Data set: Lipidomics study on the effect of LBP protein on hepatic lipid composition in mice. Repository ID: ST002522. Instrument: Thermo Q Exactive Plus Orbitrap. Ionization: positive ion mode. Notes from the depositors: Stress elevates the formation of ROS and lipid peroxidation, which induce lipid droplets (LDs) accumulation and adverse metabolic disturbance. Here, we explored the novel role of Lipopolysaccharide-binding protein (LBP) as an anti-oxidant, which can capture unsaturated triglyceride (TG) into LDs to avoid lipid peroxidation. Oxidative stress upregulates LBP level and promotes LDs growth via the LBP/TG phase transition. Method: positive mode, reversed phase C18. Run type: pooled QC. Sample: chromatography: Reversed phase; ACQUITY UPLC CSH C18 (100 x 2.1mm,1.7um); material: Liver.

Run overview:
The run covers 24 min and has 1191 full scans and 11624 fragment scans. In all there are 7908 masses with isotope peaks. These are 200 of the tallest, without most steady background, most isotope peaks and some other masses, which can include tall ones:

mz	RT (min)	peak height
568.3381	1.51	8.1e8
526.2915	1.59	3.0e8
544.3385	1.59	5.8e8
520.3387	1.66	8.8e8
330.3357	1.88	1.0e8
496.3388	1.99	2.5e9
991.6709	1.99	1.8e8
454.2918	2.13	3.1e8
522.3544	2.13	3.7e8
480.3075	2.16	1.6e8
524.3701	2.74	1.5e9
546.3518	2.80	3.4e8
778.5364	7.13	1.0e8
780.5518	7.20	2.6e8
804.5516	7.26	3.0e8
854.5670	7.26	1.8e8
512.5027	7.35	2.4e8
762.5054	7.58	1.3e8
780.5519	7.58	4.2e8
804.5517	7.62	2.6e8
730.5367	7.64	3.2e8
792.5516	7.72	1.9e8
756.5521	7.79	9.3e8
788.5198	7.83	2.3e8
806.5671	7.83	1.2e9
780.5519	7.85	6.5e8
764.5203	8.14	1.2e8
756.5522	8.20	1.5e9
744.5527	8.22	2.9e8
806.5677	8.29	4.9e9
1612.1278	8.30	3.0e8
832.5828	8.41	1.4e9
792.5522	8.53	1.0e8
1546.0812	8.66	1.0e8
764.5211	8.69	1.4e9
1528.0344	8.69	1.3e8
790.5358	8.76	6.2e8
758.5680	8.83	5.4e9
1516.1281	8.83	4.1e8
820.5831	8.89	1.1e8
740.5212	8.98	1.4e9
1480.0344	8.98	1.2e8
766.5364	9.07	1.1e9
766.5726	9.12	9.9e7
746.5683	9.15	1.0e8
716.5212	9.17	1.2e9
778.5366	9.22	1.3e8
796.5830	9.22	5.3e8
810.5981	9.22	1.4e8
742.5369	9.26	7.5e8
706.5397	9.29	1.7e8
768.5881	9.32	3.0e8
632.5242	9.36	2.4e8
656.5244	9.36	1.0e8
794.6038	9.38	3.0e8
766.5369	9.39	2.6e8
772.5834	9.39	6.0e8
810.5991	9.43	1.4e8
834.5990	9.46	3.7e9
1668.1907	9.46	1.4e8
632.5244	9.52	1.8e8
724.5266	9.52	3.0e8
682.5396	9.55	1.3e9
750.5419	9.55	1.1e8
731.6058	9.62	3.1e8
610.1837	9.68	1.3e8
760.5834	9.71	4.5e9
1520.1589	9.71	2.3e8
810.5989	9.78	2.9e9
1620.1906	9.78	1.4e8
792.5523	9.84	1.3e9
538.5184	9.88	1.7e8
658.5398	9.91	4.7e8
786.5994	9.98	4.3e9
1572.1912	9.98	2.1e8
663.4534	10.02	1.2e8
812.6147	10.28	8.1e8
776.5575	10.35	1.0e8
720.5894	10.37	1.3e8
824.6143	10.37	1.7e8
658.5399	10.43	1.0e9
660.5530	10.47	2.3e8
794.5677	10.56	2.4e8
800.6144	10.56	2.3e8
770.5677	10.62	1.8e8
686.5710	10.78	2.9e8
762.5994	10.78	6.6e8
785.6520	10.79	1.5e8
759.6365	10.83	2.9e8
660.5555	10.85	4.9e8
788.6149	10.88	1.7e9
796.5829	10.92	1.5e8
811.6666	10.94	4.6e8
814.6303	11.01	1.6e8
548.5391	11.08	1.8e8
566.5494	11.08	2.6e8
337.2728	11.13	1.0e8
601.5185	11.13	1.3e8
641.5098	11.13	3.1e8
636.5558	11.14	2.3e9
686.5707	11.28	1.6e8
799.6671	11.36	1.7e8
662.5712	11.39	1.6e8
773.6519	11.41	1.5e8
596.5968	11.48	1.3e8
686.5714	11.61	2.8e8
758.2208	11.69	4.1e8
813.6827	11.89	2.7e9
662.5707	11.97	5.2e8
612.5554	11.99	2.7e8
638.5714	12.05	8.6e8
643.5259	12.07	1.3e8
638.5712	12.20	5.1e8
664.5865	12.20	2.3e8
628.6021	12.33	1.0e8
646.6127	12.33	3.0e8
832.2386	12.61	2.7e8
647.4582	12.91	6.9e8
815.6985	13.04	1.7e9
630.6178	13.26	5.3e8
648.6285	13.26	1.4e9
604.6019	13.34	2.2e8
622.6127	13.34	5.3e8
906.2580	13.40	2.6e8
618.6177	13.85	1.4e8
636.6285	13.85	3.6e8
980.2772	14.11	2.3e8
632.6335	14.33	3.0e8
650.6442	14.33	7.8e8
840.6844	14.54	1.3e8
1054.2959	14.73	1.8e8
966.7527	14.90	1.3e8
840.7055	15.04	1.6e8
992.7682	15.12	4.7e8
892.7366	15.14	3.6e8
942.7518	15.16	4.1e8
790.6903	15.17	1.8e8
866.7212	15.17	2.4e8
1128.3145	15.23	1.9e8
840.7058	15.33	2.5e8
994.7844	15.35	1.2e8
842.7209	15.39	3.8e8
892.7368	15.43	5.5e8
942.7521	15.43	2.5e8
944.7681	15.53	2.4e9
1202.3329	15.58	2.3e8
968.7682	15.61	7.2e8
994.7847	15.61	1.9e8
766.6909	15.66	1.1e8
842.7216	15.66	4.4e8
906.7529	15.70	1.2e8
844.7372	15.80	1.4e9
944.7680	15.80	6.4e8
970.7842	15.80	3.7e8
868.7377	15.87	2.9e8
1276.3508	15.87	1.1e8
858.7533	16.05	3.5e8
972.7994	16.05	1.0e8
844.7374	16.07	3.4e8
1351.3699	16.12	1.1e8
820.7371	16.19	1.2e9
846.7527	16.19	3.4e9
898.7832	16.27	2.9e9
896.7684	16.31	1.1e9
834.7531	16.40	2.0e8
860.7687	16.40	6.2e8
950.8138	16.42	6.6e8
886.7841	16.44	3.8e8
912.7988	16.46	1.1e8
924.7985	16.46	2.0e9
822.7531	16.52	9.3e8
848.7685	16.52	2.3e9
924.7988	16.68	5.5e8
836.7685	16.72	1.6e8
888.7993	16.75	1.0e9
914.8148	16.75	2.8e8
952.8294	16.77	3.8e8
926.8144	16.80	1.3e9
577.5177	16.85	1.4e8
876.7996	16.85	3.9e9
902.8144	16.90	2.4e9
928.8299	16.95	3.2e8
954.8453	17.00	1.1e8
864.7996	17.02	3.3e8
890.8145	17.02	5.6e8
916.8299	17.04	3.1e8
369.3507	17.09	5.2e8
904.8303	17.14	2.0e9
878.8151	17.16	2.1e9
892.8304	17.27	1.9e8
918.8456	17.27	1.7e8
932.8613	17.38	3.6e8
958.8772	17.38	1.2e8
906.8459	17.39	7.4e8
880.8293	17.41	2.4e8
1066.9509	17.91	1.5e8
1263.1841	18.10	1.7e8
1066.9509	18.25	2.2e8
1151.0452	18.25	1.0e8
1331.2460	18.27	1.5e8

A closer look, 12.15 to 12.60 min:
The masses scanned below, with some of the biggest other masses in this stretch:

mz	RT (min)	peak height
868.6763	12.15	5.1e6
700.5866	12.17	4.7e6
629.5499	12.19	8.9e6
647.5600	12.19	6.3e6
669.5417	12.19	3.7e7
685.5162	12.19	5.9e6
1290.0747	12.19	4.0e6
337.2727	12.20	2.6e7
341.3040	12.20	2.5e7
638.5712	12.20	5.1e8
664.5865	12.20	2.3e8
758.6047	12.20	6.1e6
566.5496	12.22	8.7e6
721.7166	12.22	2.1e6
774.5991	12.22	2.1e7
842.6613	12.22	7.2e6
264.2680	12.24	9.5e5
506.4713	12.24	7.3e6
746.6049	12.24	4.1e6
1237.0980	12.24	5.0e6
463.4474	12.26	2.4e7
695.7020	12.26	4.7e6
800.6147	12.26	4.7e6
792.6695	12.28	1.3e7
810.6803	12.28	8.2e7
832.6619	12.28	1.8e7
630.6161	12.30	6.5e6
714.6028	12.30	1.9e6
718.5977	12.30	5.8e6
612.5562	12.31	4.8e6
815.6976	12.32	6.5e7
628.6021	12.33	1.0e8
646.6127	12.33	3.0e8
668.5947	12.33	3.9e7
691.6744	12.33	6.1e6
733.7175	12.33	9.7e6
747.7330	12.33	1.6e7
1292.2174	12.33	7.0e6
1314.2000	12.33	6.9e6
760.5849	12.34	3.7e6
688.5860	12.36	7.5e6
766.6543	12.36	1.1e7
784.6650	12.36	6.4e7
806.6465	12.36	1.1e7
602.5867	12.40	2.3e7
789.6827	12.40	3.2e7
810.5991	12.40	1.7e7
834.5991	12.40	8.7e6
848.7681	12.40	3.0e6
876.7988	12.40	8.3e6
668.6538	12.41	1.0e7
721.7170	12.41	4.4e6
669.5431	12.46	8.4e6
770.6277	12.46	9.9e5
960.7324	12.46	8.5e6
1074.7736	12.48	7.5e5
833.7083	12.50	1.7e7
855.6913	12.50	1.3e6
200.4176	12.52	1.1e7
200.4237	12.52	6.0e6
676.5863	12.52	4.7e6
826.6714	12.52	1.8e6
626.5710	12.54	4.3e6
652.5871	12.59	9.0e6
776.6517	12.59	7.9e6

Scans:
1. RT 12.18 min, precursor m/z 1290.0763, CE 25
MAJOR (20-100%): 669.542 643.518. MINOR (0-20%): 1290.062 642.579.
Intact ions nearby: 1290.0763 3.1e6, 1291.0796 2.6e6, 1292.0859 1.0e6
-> Best ion formula, uncertain: C82H145O10+. Another ion of the same compound would help confirm this. Some main peaks are unassigned, so the spectrum may be mixed.

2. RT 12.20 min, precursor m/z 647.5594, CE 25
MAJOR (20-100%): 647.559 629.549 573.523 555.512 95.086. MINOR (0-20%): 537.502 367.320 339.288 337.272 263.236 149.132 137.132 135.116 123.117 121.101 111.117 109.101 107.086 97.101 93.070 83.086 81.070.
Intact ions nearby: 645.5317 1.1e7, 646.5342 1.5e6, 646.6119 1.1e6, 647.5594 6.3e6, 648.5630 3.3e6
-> Ion C41H75O5+, likely [M+H]+ of C41H74O5; structure open.
Annotated peaks: 647.559 precursor; 629.549 C41H73O4+ (loss of H2O); 573.523 C38H69O3+ (loss of C3H6O2); 537.502 C38H65O+; 149.132 C11H17+; 137.132 C10H17+; 135.116 C10H15+; 123.117 C9H15+; 121.101 C9H13+; 111.117 C8H15+; 109.101 C8H13+; 107.086 C8H11+; 97.101 C7H13+; 95.086 C7H11+; 93.070 C7H9+; 83.086 C6H11+; 81.070 C6H9+

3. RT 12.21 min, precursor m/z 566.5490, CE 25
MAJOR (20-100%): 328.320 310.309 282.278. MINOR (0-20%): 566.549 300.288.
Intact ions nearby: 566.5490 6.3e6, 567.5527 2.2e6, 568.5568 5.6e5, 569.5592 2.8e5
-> Best ion formula, uncertain: C36H72NO3+. This spectrum alone may not be enough to confirm it.

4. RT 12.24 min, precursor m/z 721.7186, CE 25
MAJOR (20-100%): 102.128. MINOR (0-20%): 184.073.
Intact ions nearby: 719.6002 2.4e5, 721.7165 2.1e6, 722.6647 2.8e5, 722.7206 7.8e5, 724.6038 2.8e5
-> Candidate ion formulas, none certain: C46H93N2O3+ 0.11. By mass alone: 102.128 C6H16N+.

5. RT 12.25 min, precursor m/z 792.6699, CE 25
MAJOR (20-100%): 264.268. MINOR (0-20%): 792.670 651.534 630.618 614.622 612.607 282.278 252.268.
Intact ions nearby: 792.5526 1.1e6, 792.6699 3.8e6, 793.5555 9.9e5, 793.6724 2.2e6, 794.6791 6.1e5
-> The ion is C48H90NO7+.

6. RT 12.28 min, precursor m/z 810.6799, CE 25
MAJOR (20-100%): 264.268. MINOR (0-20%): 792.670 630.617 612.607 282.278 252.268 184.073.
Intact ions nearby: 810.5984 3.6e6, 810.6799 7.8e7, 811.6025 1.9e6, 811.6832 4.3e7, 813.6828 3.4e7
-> [M+H]+ of HexCer 18:1;O2/24:1, C48H91NO8 (rule-based lipid annotation).
Annotated peaks: 792.670 C48H90NO7+ (loss of H2O); 630.617 C42H80NO2+ (loss of C6H12O6)

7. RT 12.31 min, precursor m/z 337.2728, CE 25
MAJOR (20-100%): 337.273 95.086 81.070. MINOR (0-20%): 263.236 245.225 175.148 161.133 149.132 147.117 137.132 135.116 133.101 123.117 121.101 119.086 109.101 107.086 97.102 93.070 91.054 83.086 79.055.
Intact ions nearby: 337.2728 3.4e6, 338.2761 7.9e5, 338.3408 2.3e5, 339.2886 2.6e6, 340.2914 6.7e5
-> The ion is C21H37O3+. May be an in-source fragment.
Annotated peaks: 337.273 precursor; 175.148 C13H19+ (loss of C8H18O3); 161.133 C12H17+ (loss of C9H20O3); 149.132 C11H17+ (loss of C10H20O3); 147.117 C11H15+ (loss of C10H22O3); 137.132 C10H17+; 135.116 C10H15+; 133.101 C10H13+; 123.117 C9H15+; 121.101 C9H13+; 119.086 C9H11+; 109.101 C8H13+; 107.086 C8H11+; 97.102 C7H13+; 95.086 C7H11+; 93.070 C7H9+; 91.054 C7H7+; 83.086 C6H11+; 81.070 C6H9+; 79.055 C6H7+

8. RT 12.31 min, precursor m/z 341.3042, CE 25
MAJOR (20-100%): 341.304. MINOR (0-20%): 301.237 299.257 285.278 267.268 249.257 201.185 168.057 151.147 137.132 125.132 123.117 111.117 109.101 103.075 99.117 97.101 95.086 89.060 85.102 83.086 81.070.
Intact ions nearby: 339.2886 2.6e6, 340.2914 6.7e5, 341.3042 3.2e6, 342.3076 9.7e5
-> The ion is C21H41O3+. Class: Glycerolipids. May be an in-source fragment.
Annotated peaks: 341.304 precursor; 267.268 C18H35O+ (loss of C3H6O2); 201.185 C12H25O2+ (loss of C9H16O); 137.132 C10H17+; 125.132 C9H17+; 123.117 C9H15+; 111.117 C8H15+; 109.101 C8H13+; 103.075 C5H11O2+; 99.117 C7H15+; 97.101 C7H13+; 95.086 C7H11+; 85.102 C6H13+; 83.086 C6H11+; 81.070 C6H9+

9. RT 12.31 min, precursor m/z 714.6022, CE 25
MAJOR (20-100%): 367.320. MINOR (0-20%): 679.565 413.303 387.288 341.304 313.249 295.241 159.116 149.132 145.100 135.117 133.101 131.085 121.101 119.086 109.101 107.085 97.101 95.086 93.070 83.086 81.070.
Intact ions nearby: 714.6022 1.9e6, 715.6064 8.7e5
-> [M+NH4]+ of DG 42:6, C45H76O5 (rule-based lipid annotation). Only the total of carbons and double bonds is known.
Annotated peaks: 679.565 C45H75O4+ (loss of H2O + NH3); 341.304 C21H41O3+; 149.132 C11H17+; 135.117 C10H15+; 133.101 C10H13+; 131.085 C10H11+; 121.101 C9H13+; 119.086 C9H11+; 109.101 C8H13+; 107.085 C8H11+; 97.101 C7H13+; 95.086 C7H11+; 93.070 C7H9+; 83.086 C6H11+; 81.070 C6H9+

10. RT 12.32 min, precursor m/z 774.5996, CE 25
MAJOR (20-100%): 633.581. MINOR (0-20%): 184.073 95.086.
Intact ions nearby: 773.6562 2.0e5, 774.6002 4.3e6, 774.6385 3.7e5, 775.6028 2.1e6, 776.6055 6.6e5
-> The ion is C43H85NO8P+. Class: Glycerophospholipids.
Annotated peaks: 633.581 C41H77O4+ (loss of C2H8NO4P); 184.073 C5H15NO4P+; 95.086 C7H11+

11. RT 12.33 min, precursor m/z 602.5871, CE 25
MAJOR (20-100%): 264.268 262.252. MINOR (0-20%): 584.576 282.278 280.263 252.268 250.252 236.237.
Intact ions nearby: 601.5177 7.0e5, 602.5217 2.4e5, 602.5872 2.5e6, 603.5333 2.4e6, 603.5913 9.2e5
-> Fragments are those of a ceramide. Mass fits Cer 40:2;O2, C40H77NO3, as [M+H-H2O]+.
Annotated peaks: 584.576 C40H74NO+ (loss of H2O)

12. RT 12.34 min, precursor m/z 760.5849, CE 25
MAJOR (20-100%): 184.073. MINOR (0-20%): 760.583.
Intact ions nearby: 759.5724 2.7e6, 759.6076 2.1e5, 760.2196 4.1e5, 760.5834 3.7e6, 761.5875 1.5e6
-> PC 34:1, C42H82NO8P, [M+H]+; phosphatidylcholine by its class-specific fragments.
Annotated peaks: 760.583 precursor; 184.073 C5H15NO4P+

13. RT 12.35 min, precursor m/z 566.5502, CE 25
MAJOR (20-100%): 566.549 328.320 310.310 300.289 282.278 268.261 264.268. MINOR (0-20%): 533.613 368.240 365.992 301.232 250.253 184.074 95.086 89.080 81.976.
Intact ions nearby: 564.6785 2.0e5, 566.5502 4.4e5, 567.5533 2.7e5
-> The fragments point to ceramide: Cer 18:1;O2/18:0, C36H71NO3, [M+H]+. Double-bond positions are not determined.
Annotated peaks: 566.549 precursor; 310.310 C20H40NO+; 264.268 C18H34N+; 250.253 C17H32N+; 95.086 C7H11+

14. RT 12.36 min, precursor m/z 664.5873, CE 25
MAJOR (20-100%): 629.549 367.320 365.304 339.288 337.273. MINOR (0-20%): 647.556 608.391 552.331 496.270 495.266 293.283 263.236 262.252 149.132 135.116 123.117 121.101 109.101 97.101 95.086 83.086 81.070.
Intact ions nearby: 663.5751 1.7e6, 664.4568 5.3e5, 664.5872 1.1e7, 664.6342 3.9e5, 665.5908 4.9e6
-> Elutes with scan 2, and together they fit one molecule, C41H74O5, as [M+H]+ there and [M+NH4]+ here. [M+NH4]+ of DG 38:3, C41H74O5 (rule-based lipid annotation). Only the total of carbons and double bonds is known.
Annotated peaks: 629.549 C41H73O4+ (loss of H2O + NH3); 367.320 C23H43O3+; 365.304 C23H41O3+; 149.132 C11H17+; 135.116 C10H15+; 123.117 C9H15+; 121.101 C9H13+; 109.101 C8H13+; 97.101 C7H13+; 95.086 C7H11+; 83.086 C6H11+; 81.070 C6H9+

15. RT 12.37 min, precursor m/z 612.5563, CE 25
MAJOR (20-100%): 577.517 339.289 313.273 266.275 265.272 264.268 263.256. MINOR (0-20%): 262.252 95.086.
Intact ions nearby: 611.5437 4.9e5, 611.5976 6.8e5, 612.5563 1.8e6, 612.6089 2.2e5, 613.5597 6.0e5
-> diacylglycerol; DG 16:0_18:1; C37H70O5; [M+NH4]+. Double-bond positions are not determined.
Annotated peaks: 95.086 C7H11+

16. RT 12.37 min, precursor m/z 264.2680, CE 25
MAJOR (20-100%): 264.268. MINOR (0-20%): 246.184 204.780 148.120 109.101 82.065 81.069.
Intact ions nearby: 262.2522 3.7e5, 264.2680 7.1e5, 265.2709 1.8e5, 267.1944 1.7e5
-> Comes out with scan 13, which has this ion among its fragments, so it may be a piece formed before the scan. From this scan alone: The ion is C18H34N+. May be an in-source fragment.
Annotated peaks: 264.268 precursor; 109.101 C8H13+ (loss of C10H21N); 82.065 C5H8N+ (loss of C13H26); 81.069 C6H9+ (loss of C12H25N)

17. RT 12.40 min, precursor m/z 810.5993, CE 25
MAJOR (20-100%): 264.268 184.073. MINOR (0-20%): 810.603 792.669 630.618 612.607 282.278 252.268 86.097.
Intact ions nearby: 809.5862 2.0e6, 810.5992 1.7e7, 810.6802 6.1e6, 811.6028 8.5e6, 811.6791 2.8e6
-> Lipid: PC 38:4 (C46H84NO8P, [M+H]+). Only the total of carbons and double bonds is known.
Annotated peaks: 810.603 precursor; 630.618 C42H80NO2+ (loss of C4H5O6P); 252.268 C17H34N+; 184.073 C5H15NO4P+; 86.097 C5H12N+

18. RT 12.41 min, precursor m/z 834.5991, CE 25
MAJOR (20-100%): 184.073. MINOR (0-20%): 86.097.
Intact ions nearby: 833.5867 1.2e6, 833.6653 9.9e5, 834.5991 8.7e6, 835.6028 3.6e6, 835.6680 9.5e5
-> Ion C48H85NO8P+, likely [M+H]+ of C48H84NO8P; structure open. Class: Glycerophospholipids.
Annotated peaks: 184.073 C5H15NO4P+; 86.097 C5H12N+

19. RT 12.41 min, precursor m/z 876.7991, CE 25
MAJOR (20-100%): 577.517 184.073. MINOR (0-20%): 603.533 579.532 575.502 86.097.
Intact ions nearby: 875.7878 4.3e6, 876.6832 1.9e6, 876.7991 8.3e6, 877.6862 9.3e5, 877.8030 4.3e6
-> [M+NH4]+ of TG 52:2, C55H102O6 (rule-based lipid annotation).
Annotated peaks: 603.533 C39H71O4+

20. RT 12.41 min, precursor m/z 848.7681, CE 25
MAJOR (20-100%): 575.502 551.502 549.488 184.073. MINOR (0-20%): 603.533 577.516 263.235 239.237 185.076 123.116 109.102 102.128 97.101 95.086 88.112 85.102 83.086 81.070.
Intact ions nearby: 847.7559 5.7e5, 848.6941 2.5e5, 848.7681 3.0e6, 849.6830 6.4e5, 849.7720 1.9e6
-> [M+NH4]+ of TG 50:2, C53H98O6 (rule-based lipid annotation). Only the total of carbons and double bonds is known.
Annotated peaks: 575.502 C37H67O4+; 549.488 C35H65O4+; 239.237 C16H31O+; 123.116 C9H15+; 109.102 C8H13+; 102.128 C6H16N+; 97.101 C7H13+; 95.086 C7H11+; 88.112 C5H14N+; 85.102 C6H13+; 83.086 C6H11+; 81.070 C6H9+

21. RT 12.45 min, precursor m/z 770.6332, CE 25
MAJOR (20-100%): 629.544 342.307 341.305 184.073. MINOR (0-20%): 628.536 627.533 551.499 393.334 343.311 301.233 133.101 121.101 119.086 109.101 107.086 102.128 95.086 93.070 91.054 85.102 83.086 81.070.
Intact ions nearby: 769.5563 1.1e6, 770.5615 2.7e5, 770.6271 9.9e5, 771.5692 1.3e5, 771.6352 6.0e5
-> By mass alone: 121.101 C9H13+, 109.101 C8H13+, 107.086 C8H11+, 102.128 C6H16N+, 95.086 C7H11+, 93.070 C7H9+, 85.102 C6H13+, 81.070 C6H9+.

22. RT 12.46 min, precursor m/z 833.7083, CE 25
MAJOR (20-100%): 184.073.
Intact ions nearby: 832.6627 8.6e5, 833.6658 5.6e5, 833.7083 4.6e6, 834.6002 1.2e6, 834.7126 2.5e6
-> Probably SM 42:0;O3, C47H97N2O7P, as [M+H]+.
Annotated peaks: 184.073 C5H15NO4P+

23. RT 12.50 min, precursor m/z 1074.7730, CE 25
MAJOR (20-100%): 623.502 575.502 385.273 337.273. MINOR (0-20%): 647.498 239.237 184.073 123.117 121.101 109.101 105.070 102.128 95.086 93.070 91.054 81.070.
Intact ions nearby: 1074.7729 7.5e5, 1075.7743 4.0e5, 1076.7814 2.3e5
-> By mass alone: 109.101 C8H13+, 105.070 C8H9+, 95.086 C7H11+, 93.070 C7H9+, 91.054 C7H7+, 81.070 C6H9+.

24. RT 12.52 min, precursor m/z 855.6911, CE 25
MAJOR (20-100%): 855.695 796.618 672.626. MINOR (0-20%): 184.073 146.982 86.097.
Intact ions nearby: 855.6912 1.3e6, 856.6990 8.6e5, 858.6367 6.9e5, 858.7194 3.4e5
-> Appears at about the same time as scan 22, and the two masses fit one molecule, C47H97N2O7P, as [M+H]+ there and [M+Na]+ here. Probably SM 42:0;O3, C47H97N2O7P, as [M+Na]+. Another ion of the same compound would help confirm this.
Annotated peaks: 855.695 precursor; 796.618 C44H88NNaO7P+ (loss of C3H9N); 672.626 C42H83NNaO3+ (loss of C5H14NO4P); 146.982 C2H5NaO4P+; 86.097 C5H12N+

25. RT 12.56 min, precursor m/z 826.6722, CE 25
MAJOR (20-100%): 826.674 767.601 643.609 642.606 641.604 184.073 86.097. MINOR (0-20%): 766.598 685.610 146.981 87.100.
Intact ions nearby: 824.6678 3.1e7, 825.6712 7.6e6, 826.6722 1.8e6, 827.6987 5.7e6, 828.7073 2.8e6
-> Mass differences fit C3H9N to 767.601. By mass alone: 86.097 C5H12N+.

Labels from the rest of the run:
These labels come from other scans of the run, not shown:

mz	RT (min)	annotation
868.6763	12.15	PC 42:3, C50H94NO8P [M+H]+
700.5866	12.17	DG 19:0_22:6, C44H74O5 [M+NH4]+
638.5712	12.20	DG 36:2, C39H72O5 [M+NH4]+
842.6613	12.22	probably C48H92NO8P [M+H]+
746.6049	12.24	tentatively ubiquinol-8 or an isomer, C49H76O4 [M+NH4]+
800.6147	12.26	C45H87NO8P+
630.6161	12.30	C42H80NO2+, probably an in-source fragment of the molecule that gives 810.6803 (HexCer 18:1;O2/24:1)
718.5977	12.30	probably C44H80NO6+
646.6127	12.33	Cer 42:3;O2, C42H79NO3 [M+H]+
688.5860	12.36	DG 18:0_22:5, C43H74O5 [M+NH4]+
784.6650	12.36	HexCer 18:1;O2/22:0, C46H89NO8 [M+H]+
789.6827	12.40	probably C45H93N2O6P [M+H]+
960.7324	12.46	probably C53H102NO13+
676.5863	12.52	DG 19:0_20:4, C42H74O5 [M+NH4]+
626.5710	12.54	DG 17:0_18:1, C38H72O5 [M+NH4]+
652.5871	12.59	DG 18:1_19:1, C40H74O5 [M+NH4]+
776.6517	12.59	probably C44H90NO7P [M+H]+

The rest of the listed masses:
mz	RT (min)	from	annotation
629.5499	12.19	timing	probably [M+H-H2O]+ of the molecule that gives 664.5865 (DG 38:3)
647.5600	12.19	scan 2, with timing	probably [M+H]+ of the molecule that gives 664.5865 (DG 38:3)
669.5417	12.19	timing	probably [M+Na]+ of the molecule that gives 664.5865 (DG 38:3)
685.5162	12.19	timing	probably [M+K]+ of the molecule that gives 664.5865 (DG 38:3)
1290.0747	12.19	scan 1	tentatively C82H145O10+ (the spectrum may be mixed)
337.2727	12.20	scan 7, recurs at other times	C21H37O3+ (perhaps background, or a peak's tail)
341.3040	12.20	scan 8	C21H41O3+
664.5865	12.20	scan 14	DG 38:3, C41H74O5 [M+NH4]+
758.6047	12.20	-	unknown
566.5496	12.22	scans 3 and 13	Cer 18:1;O2/18:0, C36H71NO3 [M+H]+
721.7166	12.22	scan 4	unknown
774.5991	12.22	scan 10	C43H85NO8P+
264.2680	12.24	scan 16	C18H34N+
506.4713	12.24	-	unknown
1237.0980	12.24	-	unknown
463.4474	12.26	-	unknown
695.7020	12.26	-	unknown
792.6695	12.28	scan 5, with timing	probably [M+H-H2O]+ of the molecule that gives 810.6803 (HexCer 18:1;O2/24:1)
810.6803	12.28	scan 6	HexCer 18:1;O2/24:1, C48H91NO8 [M+H]+
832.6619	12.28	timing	probably [M+Na]+ of the molecule that gives 810.6803 (HexCer 18:1;O2/24:1)
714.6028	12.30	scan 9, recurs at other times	DG 42:6, C45H76O5 [M+NH4]+ (perhaps background, or a peak's tail)
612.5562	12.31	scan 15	DG 16:0_18:1, C37H70O5 [M+NH4]+
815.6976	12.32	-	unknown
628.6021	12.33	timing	probably [M+H-H2O]+ of the molecule that gives 646.6127 (Cer 42:3;O2)
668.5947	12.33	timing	probably [M+Na]+ of the molecule that gives 646.6127 (Cer 42:3;O2)
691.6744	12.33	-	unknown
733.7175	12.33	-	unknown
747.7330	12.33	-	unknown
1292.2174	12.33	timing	probably [2M+H]+ of the molecule that gives 646.6127 (Cer 42:3;O2)
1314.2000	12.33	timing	probably [2M+Na]+ of the molecule that gives 646.6127 (Cer 42:3;O2)
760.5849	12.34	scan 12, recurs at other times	PC 34:1, C42H82NO8P [M+H]+ (perhaps background, or a peak's tail)
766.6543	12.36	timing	probably [M+H-H2O]+ of the molecule that gives 784.6650 (HexCer 18:1;O2/22:0)
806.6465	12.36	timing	probably [M+Na]+ of the molecule that gives 784.6650 (HexCer 18:1;O2/22:0)
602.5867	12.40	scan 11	Cer 40:2;O2, C40H77NO3 [M+H-H2O]+
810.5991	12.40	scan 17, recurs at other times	PC 38:4, C46H84NO8P [M+H]+ (perhaps background, or a peak's tail)
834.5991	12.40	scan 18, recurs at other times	probably C48H84NO8P [M+H]+ (perhaps background, or a peak's tail)
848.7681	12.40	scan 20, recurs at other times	TG 50:2, C53H98O6 [M+NH4]+ (perhaps background, or a peak's tail)
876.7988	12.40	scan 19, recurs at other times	TG 52:2, C55H102O6 [M+NH4]+ (perhaps background, or a peak's tail)
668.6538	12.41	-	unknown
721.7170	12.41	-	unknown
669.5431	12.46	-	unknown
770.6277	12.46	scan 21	unknown
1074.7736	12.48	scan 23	unknown
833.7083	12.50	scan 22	likely SM 42:0;O3, C47H97N2O7P [M+H]+
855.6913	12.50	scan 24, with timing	probably [M+Na]+ of the molecule that gives 833.7083 (likely SM 42:0;O3)
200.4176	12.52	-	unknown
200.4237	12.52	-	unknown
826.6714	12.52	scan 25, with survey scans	probably an isotope peak of 823.6645

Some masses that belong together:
- At 12.20 min, 5 masses probably come from one molecule, DG 38:3 (C41H74O5): 664.5865 [M+NH4]+, 647.5600 [M+H]+, 669.5417 [M+Na]+, 685.5162 [M+K]+ and 629.5499 [M+H-H2O]+.
- At 12.28 min, 4 masses probably come from one molecule, HexCer 18:1;O2/24:1 (C48H91NO8): 810.6803 [M+H]+, 832.6619 [M+Na]+, 792.6695 [M+H-H2O]+ and 630.6161 fragment.
- At 12.33 min, 5 masses probably come from one molecule, Cer 42:3;O2 (C42H79NO3): 646.6127 [M+H]+, 668.5947 [M+Na]+, 628.6021 [M+H-H2O]+, 1292.2174 [2M+H]+ and 1314.2000 [2M+Na]+.
- At 12.36 min, 3 masses probably come from one molecule, HexCer 18:1;O2/22:0 (C46H89NO8): 784.6650 [M+H]+, 806.6465 [M+Na]+ and 766.6543 [M+H-H2O]+.
- At 12.50 min, 2 masses probably come from one molecule, likely SM 42:0;O3 (C47H97N2O7P): 833.7083 [M+H]+ and 855.6913 [M+Na]+.